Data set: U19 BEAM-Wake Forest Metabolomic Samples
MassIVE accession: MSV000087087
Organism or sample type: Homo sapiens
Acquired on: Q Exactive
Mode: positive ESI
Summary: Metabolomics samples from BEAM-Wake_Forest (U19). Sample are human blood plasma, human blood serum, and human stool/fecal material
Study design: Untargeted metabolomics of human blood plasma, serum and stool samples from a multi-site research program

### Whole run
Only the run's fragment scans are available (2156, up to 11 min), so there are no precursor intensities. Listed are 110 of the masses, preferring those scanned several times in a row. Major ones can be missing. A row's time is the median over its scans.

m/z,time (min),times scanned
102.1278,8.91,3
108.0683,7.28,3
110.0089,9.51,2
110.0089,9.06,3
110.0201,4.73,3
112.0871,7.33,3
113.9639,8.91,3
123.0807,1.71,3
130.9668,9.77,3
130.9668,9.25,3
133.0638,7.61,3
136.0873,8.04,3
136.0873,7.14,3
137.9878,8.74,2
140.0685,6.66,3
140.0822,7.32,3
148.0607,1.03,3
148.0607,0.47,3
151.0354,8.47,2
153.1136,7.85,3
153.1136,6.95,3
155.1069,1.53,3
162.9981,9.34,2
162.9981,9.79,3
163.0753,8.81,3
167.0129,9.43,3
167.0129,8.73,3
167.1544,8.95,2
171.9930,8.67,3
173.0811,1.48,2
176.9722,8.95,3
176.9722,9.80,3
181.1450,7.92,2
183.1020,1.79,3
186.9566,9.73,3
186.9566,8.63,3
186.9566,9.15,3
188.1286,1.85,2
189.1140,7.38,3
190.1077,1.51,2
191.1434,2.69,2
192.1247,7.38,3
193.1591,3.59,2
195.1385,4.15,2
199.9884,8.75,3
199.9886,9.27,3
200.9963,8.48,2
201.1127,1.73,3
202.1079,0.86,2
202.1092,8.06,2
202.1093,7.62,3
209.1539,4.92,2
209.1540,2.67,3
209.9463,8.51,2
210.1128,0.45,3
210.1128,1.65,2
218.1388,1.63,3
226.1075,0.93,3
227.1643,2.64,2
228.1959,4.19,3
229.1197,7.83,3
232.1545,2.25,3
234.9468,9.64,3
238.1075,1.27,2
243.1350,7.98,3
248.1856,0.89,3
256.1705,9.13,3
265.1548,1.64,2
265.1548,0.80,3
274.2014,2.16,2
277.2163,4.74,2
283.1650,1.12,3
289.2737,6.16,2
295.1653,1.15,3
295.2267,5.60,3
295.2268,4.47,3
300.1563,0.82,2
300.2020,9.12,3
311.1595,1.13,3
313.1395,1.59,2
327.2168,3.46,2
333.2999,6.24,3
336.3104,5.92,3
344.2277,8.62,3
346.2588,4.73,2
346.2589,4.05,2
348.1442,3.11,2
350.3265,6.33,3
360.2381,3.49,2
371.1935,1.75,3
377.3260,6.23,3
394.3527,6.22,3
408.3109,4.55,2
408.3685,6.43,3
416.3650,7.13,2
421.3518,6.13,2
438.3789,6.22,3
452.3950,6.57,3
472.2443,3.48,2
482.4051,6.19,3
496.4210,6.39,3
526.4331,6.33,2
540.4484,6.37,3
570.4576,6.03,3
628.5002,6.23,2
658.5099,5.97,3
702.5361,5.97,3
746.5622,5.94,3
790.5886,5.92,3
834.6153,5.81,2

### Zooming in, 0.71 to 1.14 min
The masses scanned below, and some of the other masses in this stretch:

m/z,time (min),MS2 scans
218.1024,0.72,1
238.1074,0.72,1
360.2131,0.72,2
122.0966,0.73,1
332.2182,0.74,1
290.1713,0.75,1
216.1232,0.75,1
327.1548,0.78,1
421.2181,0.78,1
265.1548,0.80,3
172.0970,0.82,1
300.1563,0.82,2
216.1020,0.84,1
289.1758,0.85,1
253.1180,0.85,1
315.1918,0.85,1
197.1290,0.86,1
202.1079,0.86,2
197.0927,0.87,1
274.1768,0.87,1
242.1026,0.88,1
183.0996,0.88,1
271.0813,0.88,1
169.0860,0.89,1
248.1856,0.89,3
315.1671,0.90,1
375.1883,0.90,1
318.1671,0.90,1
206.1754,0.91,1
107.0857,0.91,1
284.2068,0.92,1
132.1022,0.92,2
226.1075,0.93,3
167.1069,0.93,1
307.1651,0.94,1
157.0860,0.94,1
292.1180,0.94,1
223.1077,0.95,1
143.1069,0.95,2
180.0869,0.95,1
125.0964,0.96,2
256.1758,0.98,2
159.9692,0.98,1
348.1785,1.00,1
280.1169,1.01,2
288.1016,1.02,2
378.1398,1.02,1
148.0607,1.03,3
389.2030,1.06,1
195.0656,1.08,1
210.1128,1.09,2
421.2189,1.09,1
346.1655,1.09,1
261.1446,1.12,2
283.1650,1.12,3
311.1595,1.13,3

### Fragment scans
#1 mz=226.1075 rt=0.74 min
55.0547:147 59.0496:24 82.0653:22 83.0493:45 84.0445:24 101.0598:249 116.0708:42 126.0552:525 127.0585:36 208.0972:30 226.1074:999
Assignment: The ion is C11H16NO4+.
Peaks:
55.0547 = C4H7+ (C7H9NO4 lost)
59.0496 = C3H7O+ (C8H9NO3 lost)
82.0653 = C5H8N+ (C6H8O4 lost)
83.0493 = C5H7O+ (C6H9NO3 lost)
84.0445 = C4H6NO+ (C7H10O3 lost)
101.0598 = C5H9O2+ (C6H7NO2 lost)
116.0708 = C5H10NO2+ (C6H6O2 lost)
126.0552 = C6H8NO2+ (C5H8O2 lost)
208.0972 = C11H14NO3+ (H2O lost)
226.1074 = C11H16NO4+ precursor

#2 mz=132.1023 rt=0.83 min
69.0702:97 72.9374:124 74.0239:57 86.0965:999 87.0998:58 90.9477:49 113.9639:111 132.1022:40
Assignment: C6H14NO2+; most likely C6H13NO2 as [M+H]+. No structure assigned. Likely class: Carboxylic acids and derivatives.
Peaks:
69.0702 = C5H9+ (CH5NO2 lost)
74.0239 = C2H4NO2+ (C4H10 lost)
86.0965 = C5H12N+ (CH2O2 lost)
132.1022 = C6H14NO2+ precursor
Possible structures for C6H13NO2 [M+H]+ (probability):
Leucine, CC(C)CC(N)C(=O)O 22%
Isoleucine, CCC(C)C(N)C(=O)O 12%
Norleucine, CCCCC(N)C(=O)O 5%
something else 61%

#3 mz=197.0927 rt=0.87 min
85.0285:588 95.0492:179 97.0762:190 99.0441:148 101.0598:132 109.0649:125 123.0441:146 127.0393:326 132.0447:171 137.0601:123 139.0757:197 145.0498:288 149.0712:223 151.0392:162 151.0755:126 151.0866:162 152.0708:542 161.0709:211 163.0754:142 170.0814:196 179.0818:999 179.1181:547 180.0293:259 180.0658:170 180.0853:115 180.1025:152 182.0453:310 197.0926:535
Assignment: Losses from the precursor: H2O to 179.0818, HCN to 170.0814, 2 H2O to 161.0709, CH3NO to 152.0708. Low-mass fragments fit 170.0814 C8H12NO3+, 152.0708 C8H10NO2+, 151.0866 C8H11N2O+, 139.0757 C8H11O2+, 137.0601 C8H9O2+, 127.0393 C6H7O3+, 123.0441 C7H7O2+, 109.0649 C7H9O+, 101.0598 C5H9O2+, 99.0441 C5H7O2+, 97.0762 C5H9N2+, 95.0492 C6H7O+, 85.0285 C4H5O2+.

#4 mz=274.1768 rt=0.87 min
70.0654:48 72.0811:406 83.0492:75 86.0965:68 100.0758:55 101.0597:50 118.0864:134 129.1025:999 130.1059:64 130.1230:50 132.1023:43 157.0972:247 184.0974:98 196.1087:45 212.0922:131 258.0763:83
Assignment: C12H24N3O4+; most likely C12H23N3O4 as [M+H]+. No structure assigned.
Peaks:
70.0654 = C4H8N+
72.0811 = C4H10N+
83.0492 = C5H7O+ (C7H17N3O3 lost)
86.0965 = C5H12N+ (C7H12N2O4 lost)
100.0758 = C5H10NO+ (C7H14N2O3 lost)
101.0597 = C5H9O2+ (C7H15N3O2 lost)
118.0864 = C5H12NO2+ (C7H12N2O2 lost)
129.1025 = C6H13N2O+ (C6H11NO3 lost)
130.1230 = C7H16NO+ (C5H8N2O3 lost)
132.1023 = C6H14NO2+ (C6H10N2O2 lost)
157.0972 = C7H13N2O2+ (C5H11NO2 lost)
184.0974 = C9H14NO3+ (C3H10N2O lost)
196.1087 = C9H14N3O2+
Possible structures for C12H23N3O4 [M+H]+ (probability):
Gly-Val-Val, CC(C)C(NC(=O)C(NC(=O)CN)C(C)C)C(=O)O 45%
Val-Gly-Val, CC(C)C(N)C(=O)NCC(=O)NC(C(=O)O)C(C)C 5%
something else 50%

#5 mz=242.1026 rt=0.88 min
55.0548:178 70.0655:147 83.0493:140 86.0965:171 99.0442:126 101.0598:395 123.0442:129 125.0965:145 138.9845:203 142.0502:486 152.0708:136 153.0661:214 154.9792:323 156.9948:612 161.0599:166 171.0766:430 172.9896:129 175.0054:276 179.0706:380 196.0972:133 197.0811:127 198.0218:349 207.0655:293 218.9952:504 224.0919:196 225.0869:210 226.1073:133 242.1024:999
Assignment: Best ion formula, uncertain: C11H16NO5+.
Peaks:
55.0548 = C4H7+ (C7H9NO5 lost)
70.0655 = C4H8N+ (C7H8O5 lost)
83.0493 = C5H7O+ (C6H9NO4 lost)
86.0965 = C5H12N+ (C6H4O5 lost)
99.0442 = C5H7O2+ (C6H9NO3 lost)
101.0598 = C5H9O2+ (C6H7NO3 lost)
123.0442 = C7H7O2+ (C4H9NO3 lost)
125.0965 = C8H13O+ (C3H3NO4 lost)
142.0502 = C6H8NO3+ (C5H8O2 lost)
152.0708 = C8H10NO2+ (C3H6O3 lost)
161.0599 = C10H9O2+
179.0706 = C10H11O3+ (CH5NO2 lost)
196.0972 = C10H14NO3+ (CH2O2 lost)
197.0811 = C10H13O4+ (CH3NO lost)
207.0655 = C11H11O4+ (H2O + NH3 lost)
224.0919 = C11H14NO4+ (H2O lost)
242.1024 = C11H16NO5+ precursor

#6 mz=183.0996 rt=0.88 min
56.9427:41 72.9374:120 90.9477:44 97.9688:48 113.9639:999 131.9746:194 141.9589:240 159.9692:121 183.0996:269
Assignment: Reads as inorganic or metal-containing ion.

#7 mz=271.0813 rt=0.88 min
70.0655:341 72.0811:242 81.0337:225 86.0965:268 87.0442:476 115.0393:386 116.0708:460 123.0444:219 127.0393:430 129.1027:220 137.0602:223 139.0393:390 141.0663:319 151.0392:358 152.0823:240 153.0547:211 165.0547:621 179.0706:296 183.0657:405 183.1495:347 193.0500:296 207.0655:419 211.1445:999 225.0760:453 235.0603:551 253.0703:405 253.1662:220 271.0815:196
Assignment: Losses from the precursor: H2O to 253.0703, 2 H2O to 235.0603, CH2O2 to 225.0760, CH2O2 + H2O to 207.0655. Low-mass fragments fit 153.0547 C8H9O3+, 152.0823 C7H10N3O+, 141.0663 C6H9N2O2+, 139.0393 C7H7O3+, 137.0602 C8H9O2+, 127.0393 C6H7O3+, 123.0444 C7H7O2+, 116.0708 C5H10NO2+, 115.0393 C5H7O3+, 87.0442 C4H7O2+, 81.0337 C5H5O+, 70.0655 C4H8N+. Commonly read as 70.0655 (proline immonium), though other structures fit.

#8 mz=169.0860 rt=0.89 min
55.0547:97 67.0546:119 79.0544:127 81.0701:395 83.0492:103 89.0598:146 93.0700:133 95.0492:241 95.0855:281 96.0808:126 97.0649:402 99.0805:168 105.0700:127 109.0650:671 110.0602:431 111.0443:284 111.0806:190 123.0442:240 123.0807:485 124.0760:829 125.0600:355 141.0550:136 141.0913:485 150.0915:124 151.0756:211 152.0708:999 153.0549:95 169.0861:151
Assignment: C9H13O3+; most likely C9H12O3 as [M+H]+. No structure assigned.
Peaks:
55.0547 = C4H7+ (C5H6O3 lost)
67.0546 = C5H7+ (C4H6O3 lost)
79.0544 = C6H7+ (C3H6O3 lost)
81.0701 = C6H9+ (C3H4O3 lost)
83.0492 = C5H7O+ (C4H6O2 lost)
89.0598 = C4H9O2+ (C5H4O lost)
93.0700 = C7H9+ (C2H4O3 lost)
95.0492 = C6H7O+ (C3H6O2 lost)
95.0855 = C7H11+ (C2H2O3 lost)
97.0649 = C6H9O+ (C3H4O2 lost)
99.0805 = C6H11O+ (C3H2O2 lost)
105.0700 = C8H9+ (CH2O2 + H2O lost)
109.0650 = C7H9O+ (C2H4O2 lost)
111.0443 = C6H7O2+ (C3H6O lost)
111.0806 = C7H11O+ (C2H2O2 lost)
123.0442 = C7H7O2+ (C2H6O lost)
123.0807 = C8H11O+ (CH2O2 lost)
125.0600 = C7H9O2+ (C2H4O lost)
141.0550 = C7H9O3+ (C2H4 lost)
141.0913 = C8H13O2+ (CO lost)
151.0756 = C9H11O2+ (H2O lost)
153.0549 = C8H9O3+ (CH4 lost)
169.0861 = C9H13O3+ precursor

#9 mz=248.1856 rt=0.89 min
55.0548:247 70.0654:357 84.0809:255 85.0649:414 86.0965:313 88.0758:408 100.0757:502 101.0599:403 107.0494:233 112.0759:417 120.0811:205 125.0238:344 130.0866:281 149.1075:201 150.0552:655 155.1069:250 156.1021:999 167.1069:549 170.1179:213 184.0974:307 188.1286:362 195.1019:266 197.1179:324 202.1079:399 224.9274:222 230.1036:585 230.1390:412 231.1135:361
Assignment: The ion is C12H26NO4+. A better scan would help confirm this.

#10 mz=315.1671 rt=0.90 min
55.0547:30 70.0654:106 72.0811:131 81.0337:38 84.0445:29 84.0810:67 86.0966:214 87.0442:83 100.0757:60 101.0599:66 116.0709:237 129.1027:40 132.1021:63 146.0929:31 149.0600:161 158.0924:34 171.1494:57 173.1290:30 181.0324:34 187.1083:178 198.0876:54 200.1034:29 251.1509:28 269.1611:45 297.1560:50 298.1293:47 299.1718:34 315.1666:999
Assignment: Losses from the precursor: H2O to 297.1560, CH2O2 to 269.1611, CH2O2 + H2O to 251.1509. Formula candidates: C13H23N4O5+ 0.68. If right, neutral C13H22N4O5, [M+H]+. If C13H23N4O5+: peaks explained: 297.1560 C13H21N4O4+, 269.1611 C12H21N4O3+, 251.1509 C12H19N4O2+, 200.1034 C8H14N3O3+, 198.0876 C8H12N3O3+, 187.1083 C8H15N2O3+, 173.1290 C8H17N2O2+, 171.1494 C9H19N2O+, 158.0924 C6H12N3O2+, 149.0600 C9H9O2+, 146.0929 C5H12N3O2+, 132.1021 C6H14NO2+, 129.1027 C6H13N2O+, 116.0709 C5H10NO2+, 101.0599 C5H9O2+, 100.0757 C5H10NO+, 87.0442 C4H7O2+, 86.0966 C5H12N+, 84.0810 C5H10N+, 84.0445 C4H6NO+, 81.0337 C5H5O+, 72.0811 C4H10N+, 70.0654 C4H8N+, 55.0547 C4H7+.

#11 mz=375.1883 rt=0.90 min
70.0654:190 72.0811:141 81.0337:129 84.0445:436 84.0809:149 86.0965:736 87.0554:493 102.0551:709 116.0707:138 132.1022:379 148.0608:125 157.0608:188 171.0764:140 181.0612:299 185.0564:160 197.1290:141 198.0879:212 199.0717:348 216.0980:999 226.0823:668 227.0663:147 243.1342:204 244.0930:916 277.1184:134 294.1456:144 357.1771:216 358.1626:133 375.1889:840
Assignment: Tentatively Asn-Glu-Ile, CCC(C)C(NC(=O)C(CCC(=O)O)NC(=O)C(N)CC(N)=O)C(=O)O or a related isomer (C15H26N4O7, [M+H]+).
Peaks:
70.0654 = C4H8N+
72.0811 = C4H10N+
81.0337 = C5H5O+
84.0445 = C4H6NO+
84.0809 = C5H10N+
86.0965 = C5H12N+
87.0554 = C3H7N2O+
102.0551 = C4H8NO2+
116.0707 = C5H10NO2+
132.1022 = C6H14NO2+
148.0608 = C5H10NO4+
157.0608 = C6H9N2O3+
171.0764 = C7H11N2O3+
181.0612 = C8H9N2O3+ (C7H18N2O4 lost)
185.0564 = C7H9N2O4+ (C8H18N2O3 lost)
197.1290 = C10H17N2O2+ (C5H10N2O5 lost)
198.0879 = C8H12N3O3+ (C7H15NO4 lost)
199.0717 = C8H11N2O4+ (C7H16N2O3 lost)
216.0980 = C8H14N3O4+ (C7H13NO3 lost)
226.0823 = C9H12N3O4+ (C6H15NO3 lost)
227.0663 = C9H11N2O5+ (C6H16N2O2 lost)
243.1342 = C11H19N2O4+ (C4H8N2O3 lost)
244.0930 = C9H14N3O5+ (C6H13NO2 lost)
277.1184 = C14H17N2O4+
294.1456 = C14H20N3O4+
357.1771 = C15H25N4O6+ (H2O lost)
375.1889 = C15H27N4O7+ precursor
Possible structures for C15H26N4O7 [M+H]+ (probability):
Asn-Glu-Ile, CCC(C)C(NC(=O)C(CCC(=O)O)NC(=O)C(N)CC(N)=O)C(=O)O 34%
Asn-Glu-Leu, CC(C)CC(NC(=O)C(CCC(=O)O)NC(=O)C(N)CC(N)=O)C(=O)O 3%
something else 63%

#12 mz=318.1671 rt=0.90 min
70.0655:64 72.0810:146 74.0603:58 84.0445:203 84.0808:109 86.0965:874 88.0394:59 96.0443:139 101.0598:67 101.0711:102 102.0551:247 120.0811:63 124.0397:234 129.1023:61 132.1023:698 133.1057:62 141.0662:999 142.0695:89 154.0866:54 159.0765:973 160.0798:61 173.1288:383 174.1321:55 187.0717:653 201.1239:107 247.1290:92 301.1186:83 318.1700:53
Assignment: Tentatively Gly-Glu-Leu, CC(C)CC(NC(=O)C(CCC(=O)O)NC(=O)CN)C(=O)O or a related isomer (C13H23N3O6, [M+H]+).
Peaks:
70.0655 = C4H8N+
72.0810 = C4H10N+
74.0603 = C3H8NO+
84.0445 = C4H6NO+
84.0808 = C5H10N+
86.0965 = C5H12N+
88.0394 = C3H6NO2+
96.0443 = C5H6NO+
101.0598 = C5H9O2+
101.0711 = C4H9N2O+
102.0551 = C4H8NO2+
120.0811 = C8H10N+ (C5H14N2O6 lost)
124.0397 = C6H6NO2+ (C7H18N2O4 lost)
129.1023 = C6H13N2O+ (C7H11NO5 lost)
132.1023 = C6H14NO2+ (C7H10N2O4 lost)
141.0662 = C6H9N2O2+ (C7H15NO4 lost)
154.0866 = C8H12NO2+ (C5H12N2O4 lost)
159.0765 = C6H11N2O3+ (C7H13NO3 lost)
173.1288 = C8H17N2O2+ (C5H7NO4 lost)
187.0717 = C7H11N2O4+ (C6H13NO2 lost)
201.1239 = C9H17N2O3+ (C4H7NO3 lost)
247.1290 = C10H19N2O5+ (C3H5NO lost)
318.1700 = C13H24N3O6+ precursor
Possible structures for C13H23N3O6 [M+H]+ (probability):
Gly-Glu-Leu, CC(C)CC(NC(=O)C(CCC(=O)O)NC(=O)CN)C(=O)O 33%
Gly-Glu-Ile, CCC(C)C(NC(=O)C(CCC(=O)O)NC(=O)CN)C(=O)O 9%
something else 58%

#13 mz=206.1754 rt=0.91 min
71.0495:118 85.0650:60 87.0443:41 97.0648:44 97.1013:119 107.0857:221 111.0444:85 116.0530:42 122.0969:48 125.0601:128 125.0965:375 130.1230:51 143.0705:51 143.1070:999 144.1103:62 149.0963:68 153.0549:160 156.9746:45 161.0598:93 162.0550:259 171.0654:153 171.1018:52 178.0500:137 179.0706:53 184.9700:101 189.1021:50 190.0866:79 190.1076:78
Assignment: C10H24NO3+; most likely C10H20O3 as [M+NH4]+. No structure assigned.
Peaks:
71.0495 = C4H7O+
85.0650 = C5H9O+
87.0443 = C4H7O2+
97.0648 = C6H9O+
97.1013 = C7H13+
107.0857 = C8H11+
125.0965 = C8H13O+
143.1070 = C8H15O2+

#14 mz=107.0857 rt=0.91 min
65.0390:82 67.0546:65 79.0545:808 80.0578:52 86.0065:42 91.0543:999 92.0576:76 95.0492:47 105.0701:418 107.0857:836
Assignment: The ion is C8H11+.
Peaks:
65.0390 = C5H5+ (C3H6 lost)
67.0546 = C5H7+ (C3H4 lost)
79.0545 = C6H7+ (C2H4 lost)
91.0543 = C7H7+ (CH4 lost)
107.0857 = C8H11+ precursor

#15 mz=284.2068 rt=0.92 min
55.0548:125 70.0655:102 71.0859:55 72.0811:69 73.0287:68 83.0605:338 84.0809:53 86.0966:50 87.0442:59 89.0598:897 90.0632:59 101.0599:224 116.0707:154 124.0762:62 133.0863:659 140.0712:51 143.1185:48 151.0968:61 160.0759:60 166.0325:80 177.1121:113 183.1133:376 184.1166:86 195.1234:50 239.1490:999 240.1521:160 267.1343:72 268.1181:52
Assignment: C12H30NO6+; most likely C12H26O6 as [M+NH4]+. No structure assigned. A better scan would help confirm this.
Peaks:
55.0548 = C4H7+
71.0859 = C5H11+
73.0287 = C3H5O2+
87.0442 = C4H7O2+
89.0598 = C4H9O2+
101.0599 = C5H9O2+
133.0863 = C6H13O3+
151.0968 = C6H15O4+ (C6H15NO2 lost)
195.1234 = C8H19O5+ (C4H11NO lost)
239.1490 = C10H23O6+ (C2H7N lost)
Possible structures for C12H26O6 [M+NH4]+ (probability):
3,6,9,12,15-Pentaoxaheptadecan-1-ol, CCOCCOCCOCCOCCOCCO 49%
something else 51%

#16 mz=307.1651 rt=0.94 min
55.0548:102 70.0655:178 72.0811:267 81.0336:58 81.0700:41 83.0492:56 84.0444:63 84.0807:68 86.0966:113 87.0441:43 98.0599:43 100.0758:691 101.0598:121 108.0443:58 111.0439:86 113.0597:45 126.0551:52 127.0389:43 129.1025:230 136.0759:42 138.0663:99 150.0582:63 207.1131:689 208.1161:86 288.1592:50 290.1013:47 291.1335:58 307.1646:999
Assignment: Best ion formula, uncertain: C16H23N2O4+. Another ion of the same compound would help confirm this.
Peaks:
55.0548 = C4H7+
70.0655 = C4H8N+
72.0811 = C4H10N+
81.0336 = C5H5O+
81.0700 = C6H9+
83.0492 = C5H7O+
84.0444 = C4H6NO+
84.0807 = C5H10N+
86.0966 = C5H12N+
87.0441 = C4H7O2+
98.0599 = C5H8NO+
100.0758 = C5H10NO+
101.0598 = C5H9O2+
108.0443 = C6H6NO+ (C10H17NO3 lost)
111.0439 = C6H7O2+ (C10H16N2O2 lost)
113.0597 = C6H9O2+ (C10H14N2O2 lost)
126.0551 = C6H8NO2+ (C10H15NO2 lost)
127.0389 = C6H7O3+ (C10H16N2O lost)
129.1025 = C6H13N2O+ (C10H10O3 lost)
136.0759 = C8H10NO+ (C8H13NO3 lost)
207.1131 = C11H15N2O2+ (C5H8O2 lost)
291.1335 = C15H19N2O4+ (CH4 lost)
307.1646 = C16H23N2O4+ precursor

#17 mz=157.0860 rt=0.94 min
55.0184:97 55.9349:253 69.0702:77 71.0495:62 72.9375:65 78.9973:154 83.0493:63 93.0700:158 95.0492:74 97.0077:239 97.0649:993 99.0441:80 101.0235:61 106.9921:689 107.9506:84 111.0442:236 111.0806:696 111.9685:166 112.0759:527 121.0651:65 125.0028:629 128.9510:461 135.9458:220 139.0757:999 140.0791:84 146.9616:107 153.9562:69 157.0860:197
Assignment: The ion is C8H13O3+. A better scan would help confirm this.

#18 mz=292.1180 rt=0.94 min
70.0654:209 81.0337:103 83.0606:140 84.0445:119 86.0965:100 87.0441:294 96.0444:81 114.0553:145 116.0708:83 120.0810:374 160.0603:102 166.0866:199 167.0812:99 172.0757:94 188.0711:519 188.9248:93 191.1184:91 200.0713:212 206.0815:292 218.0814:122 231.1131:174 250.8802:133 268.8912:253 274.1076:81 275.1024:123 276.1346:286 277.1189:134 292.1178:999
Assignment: Losses from the precursor: H2O to 274.1076. Formula candidates: C15H18NO5+ 0.88. If right, neutral C15H17NO5, [M+H]+. If C15H18NO5+: fragments: 274.1076 C15H16NO4+, 218.0814 C12H12NO3+, 206.0815 C11H12NO3+, 200.0713 C12H10NO2+, 188.0711 C11H10NO2+, 172.0757 C11H10NO+, 166.0866 C9H12NO2+, 160.0603 C6H10NO4+, 120.0810 C8H10N+, 116.0708 C5H10NO2+, 114.0553 C5H8NO2+, 96.0444 C5H6NO+, 87.0441 C4H7O2+, 86.0965 C5H12N+, 84.0445 C4H6NO+, 81.0337 C5H5O+, 70.0654 C4H8N+.

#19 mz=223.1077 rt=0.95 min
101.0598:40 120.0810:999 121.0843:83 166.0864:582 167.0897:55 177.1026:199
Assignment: C11H14N2O3, seen as [M+H]+. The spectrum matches Glycyl-L-phenylalanine, c1ccccc1CC(NC(=O)CN)C(=O)O (MSI level 2).
Peaks:
120.0810 = C8H10N+ phenylalanine immonium
166.0864 = C9H12NO2+ (piece *NC(Cc1ccccc1)C(=O)O)
177.1026 = C10H13N2O+ (CH2O2 lost)

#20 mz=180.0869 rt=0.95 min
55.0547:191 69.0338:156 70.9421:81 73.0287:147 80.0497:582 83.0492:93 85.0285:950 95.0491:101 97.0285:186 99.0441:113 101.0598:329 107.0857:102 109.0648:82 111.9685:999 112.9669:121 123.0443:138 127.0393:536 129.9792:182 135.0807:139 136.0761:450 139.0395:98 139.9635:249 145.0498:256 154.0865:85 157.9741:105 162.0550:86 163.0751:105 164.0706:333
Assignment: The ion is C6H14NO5+.
Peaks:
55.0547 = C4H7+ (C2H7NO5 lost)
69.0338 = C4H5O+
73.0287 = C3H5O2+ (C3H9NO3 lost)
83.0492 = C5H7O+
85.0285 = C4H5O2+
97.0285 = C5H5O2+
99.0441 = C5H7O2+
101.0598 = C5H9O2+ (CH5NO3 lost)
127.0393 = C6H7O3+ (2 H2O + NH3 lost)
145.0498 = C6H9O4+ (H2O + NH3 lost)

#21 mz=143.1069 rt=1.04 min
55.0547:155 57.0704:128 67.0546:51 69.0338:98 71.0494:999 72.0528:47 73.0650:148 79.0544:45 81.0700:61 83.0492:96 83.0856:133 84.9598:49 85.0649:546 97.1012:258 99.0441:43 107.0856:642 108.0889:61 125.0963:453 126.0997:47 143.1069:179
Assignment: C8H15O2+; most likely C8H14O2 as [M+H]+. No structure assigned.
Peaks:
55.0547 = C4H7+ (C4H8O2 lost)
57.0704 = C4H9+ (C4H6O2 lost)
67.0546 = C5H7+ (C3H8O2 lost)
69.0338 = C4H5O+ (C4H10O lost)
71.0494 = C4H7O+ (C4H8O lost)
73.0650 = C4H9O+ (C4H6O lost)
79.0544 = C6H7+
81.0700 = C6H9+ (C2H6O2 lost)
83.0492 = C5H7O+ (C3H8O lost)
83.0856 = C6H11+ (C2H4O2 lost)
85.0649 = C5H9O+ (C3H6O lost)
97.1012 = C7H13+ (CH2O2 lost)
99.0441 = C5H7O2+ (C3H8 lost)
107.0856 = C8H11+ (2 H2O lost)
125.0963 = C8H13O+ (H2O lost)
143.1069 = C8H15O2+ precursor

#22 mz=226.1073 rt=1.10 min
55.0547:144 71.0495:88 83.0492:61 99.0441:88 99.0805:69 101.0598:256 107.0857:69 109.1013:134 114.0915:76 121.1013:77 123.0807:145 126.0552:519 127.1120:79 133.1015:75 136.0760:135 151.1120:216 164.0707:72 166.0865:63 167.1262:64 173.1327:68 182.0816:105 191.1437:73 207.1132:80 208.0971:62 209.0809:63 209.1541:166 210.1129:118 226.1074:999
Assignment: The ion is C11H16NO4+.
Peaks:
55.0547 = C4H7+ (C7H9NO4 lost)
71.0495 = C4H7O+ (C7H9NO3 lost)
83.0492 = C5H7O+ (C6H9NO3 lost)
99.0441 = C5H7O2+ (C6H9NO2 lost)
99.0805 = C6H11O+ (C5H5NO3 lost)
101.0598 = C5H9O2+ (C6H7NO2 lost)
107.0857 = C8H11+ (C3H5NO4 lost)
109.1013 = C8H13+ (C3H3NO4 lost)
114.0915 = C6H12NO+ (C5H4O3 lost)
121.1013 = C9H13+ (C2H3NO4 lost)
123.0807 = C8H11O+ (C3H5NO3 lost)
126.0552 = C6H8NO2+ (C5H8O2 lost)
127.1120 = C8H15O+ (C3HNO3 lost)
133.1015 = C10H13+ (CH3NO4 lost)
136.0760 = C8H10NO+ (C3H6O3 lost)
151.1120 = C10H15O+ (CHNO3 lost)
164.0707 = C9H10NO2+ (C2H6O2 lost)
166.0865 = C9H12NO2+ (C2H4O2 lost)
182.0816 = C9H12NO3+ (C2H4O lost)
208.0971 = C11H14NO3+ (H2O lost)
209.0809 = C11H13O4+ (NH3 lost)
226.1074 = C11H16NO4+ precursor

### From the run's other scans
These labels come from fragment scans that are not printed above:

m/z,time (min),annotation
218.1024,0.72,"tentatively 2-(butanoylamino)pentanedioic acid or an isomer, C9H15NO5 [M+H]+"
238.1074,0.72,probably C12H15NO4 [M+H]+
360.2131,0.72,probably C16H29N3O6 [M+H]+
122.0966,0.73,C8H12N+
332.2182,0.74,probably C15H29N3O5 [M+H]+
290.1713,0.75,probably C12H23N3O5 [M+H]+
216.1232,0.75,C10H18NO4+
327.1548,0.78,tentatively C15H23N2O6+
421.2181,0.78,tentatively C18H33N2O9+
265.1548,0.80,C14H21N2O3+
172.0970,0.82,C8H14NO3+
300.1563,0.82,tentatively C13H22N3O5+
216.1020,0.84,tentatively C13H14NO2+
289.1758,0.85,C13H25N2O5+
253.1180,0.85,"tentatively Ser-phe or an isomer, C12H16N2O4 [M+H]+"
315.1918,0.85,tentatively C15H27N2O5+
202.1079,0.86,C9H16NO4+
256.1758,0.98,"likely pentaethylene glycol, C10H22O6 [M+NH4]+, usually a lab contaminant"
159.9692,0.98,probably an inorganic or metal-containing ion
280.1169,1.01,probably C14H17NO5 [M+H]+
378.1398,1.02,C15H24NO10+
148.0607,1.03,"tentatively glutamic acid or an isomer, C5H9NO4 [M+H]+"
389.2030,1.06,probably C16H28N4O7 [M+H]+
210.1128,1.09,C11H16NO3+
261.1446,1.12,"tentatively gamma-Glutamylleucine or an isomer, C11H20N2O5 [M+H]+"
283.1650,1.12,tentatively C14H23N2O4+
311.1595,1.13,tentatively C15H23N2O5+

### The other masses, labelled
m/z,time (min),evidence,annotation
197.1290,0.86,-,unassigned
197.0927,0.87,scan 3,unassigned
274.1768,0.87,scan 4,probably C12H23N3O4 [M+H]+
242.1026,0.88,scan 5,tentatively C11H16NO5+
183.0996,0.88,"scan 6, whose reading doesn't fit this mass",unassigned
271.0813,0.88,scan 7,unassigned
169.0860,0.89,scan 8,probably C9H12O3 [M+H]+
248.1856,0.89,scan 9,probably C12H26NO4+
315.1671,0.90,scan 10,unassigned
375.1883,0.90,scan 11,"tentatively Asn-Glu-Ile or an isomer, C15H26N4O7 [M+H]+"
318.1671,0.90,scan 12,"tentatively Gly-Glu-Leu or an isomer, C13H23N3O6 [M+H]+"
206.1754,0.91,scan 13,probably C10H20O3 [M+NH4]+
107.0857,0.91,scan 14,C8H11+
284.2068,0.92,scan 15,probably C12H26O6 [M+NH4]+
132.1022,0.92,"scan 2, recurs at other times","probably C6H13NO2 [M+H]+ (perhaps background, or a peak's tail)"
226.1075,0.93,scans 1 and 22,C11H16NO4+
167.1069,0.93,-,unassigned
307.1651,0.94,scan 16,tentatively C16H23N2O4+
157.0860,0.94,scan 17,probably C8H13O3+
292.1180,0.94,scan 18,unassigned
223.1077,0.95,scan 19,"putatively Glycyl-L-phenylalanine, C11H14N2O3 [M+H]+"
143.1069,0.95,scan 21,probably C8H14O2 [M+H]+
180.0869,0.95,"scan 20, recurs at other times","C6H14NO5+ (perhaps background, or a peak's tail)"
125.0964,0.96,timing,probably [M+H-H2O]+ of the molecule that gives 143.1069 (C8H14O2)
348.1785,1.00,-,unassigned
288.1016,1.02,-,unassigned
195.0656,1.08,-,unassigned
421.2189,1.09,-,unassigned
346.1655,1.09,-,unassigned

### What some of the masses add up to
- At 0.95 min, 2 masses probably come from one molecule, C8H14O2: 143.1069 [M+H]+ and 125.0964 [M+H-H2O]+.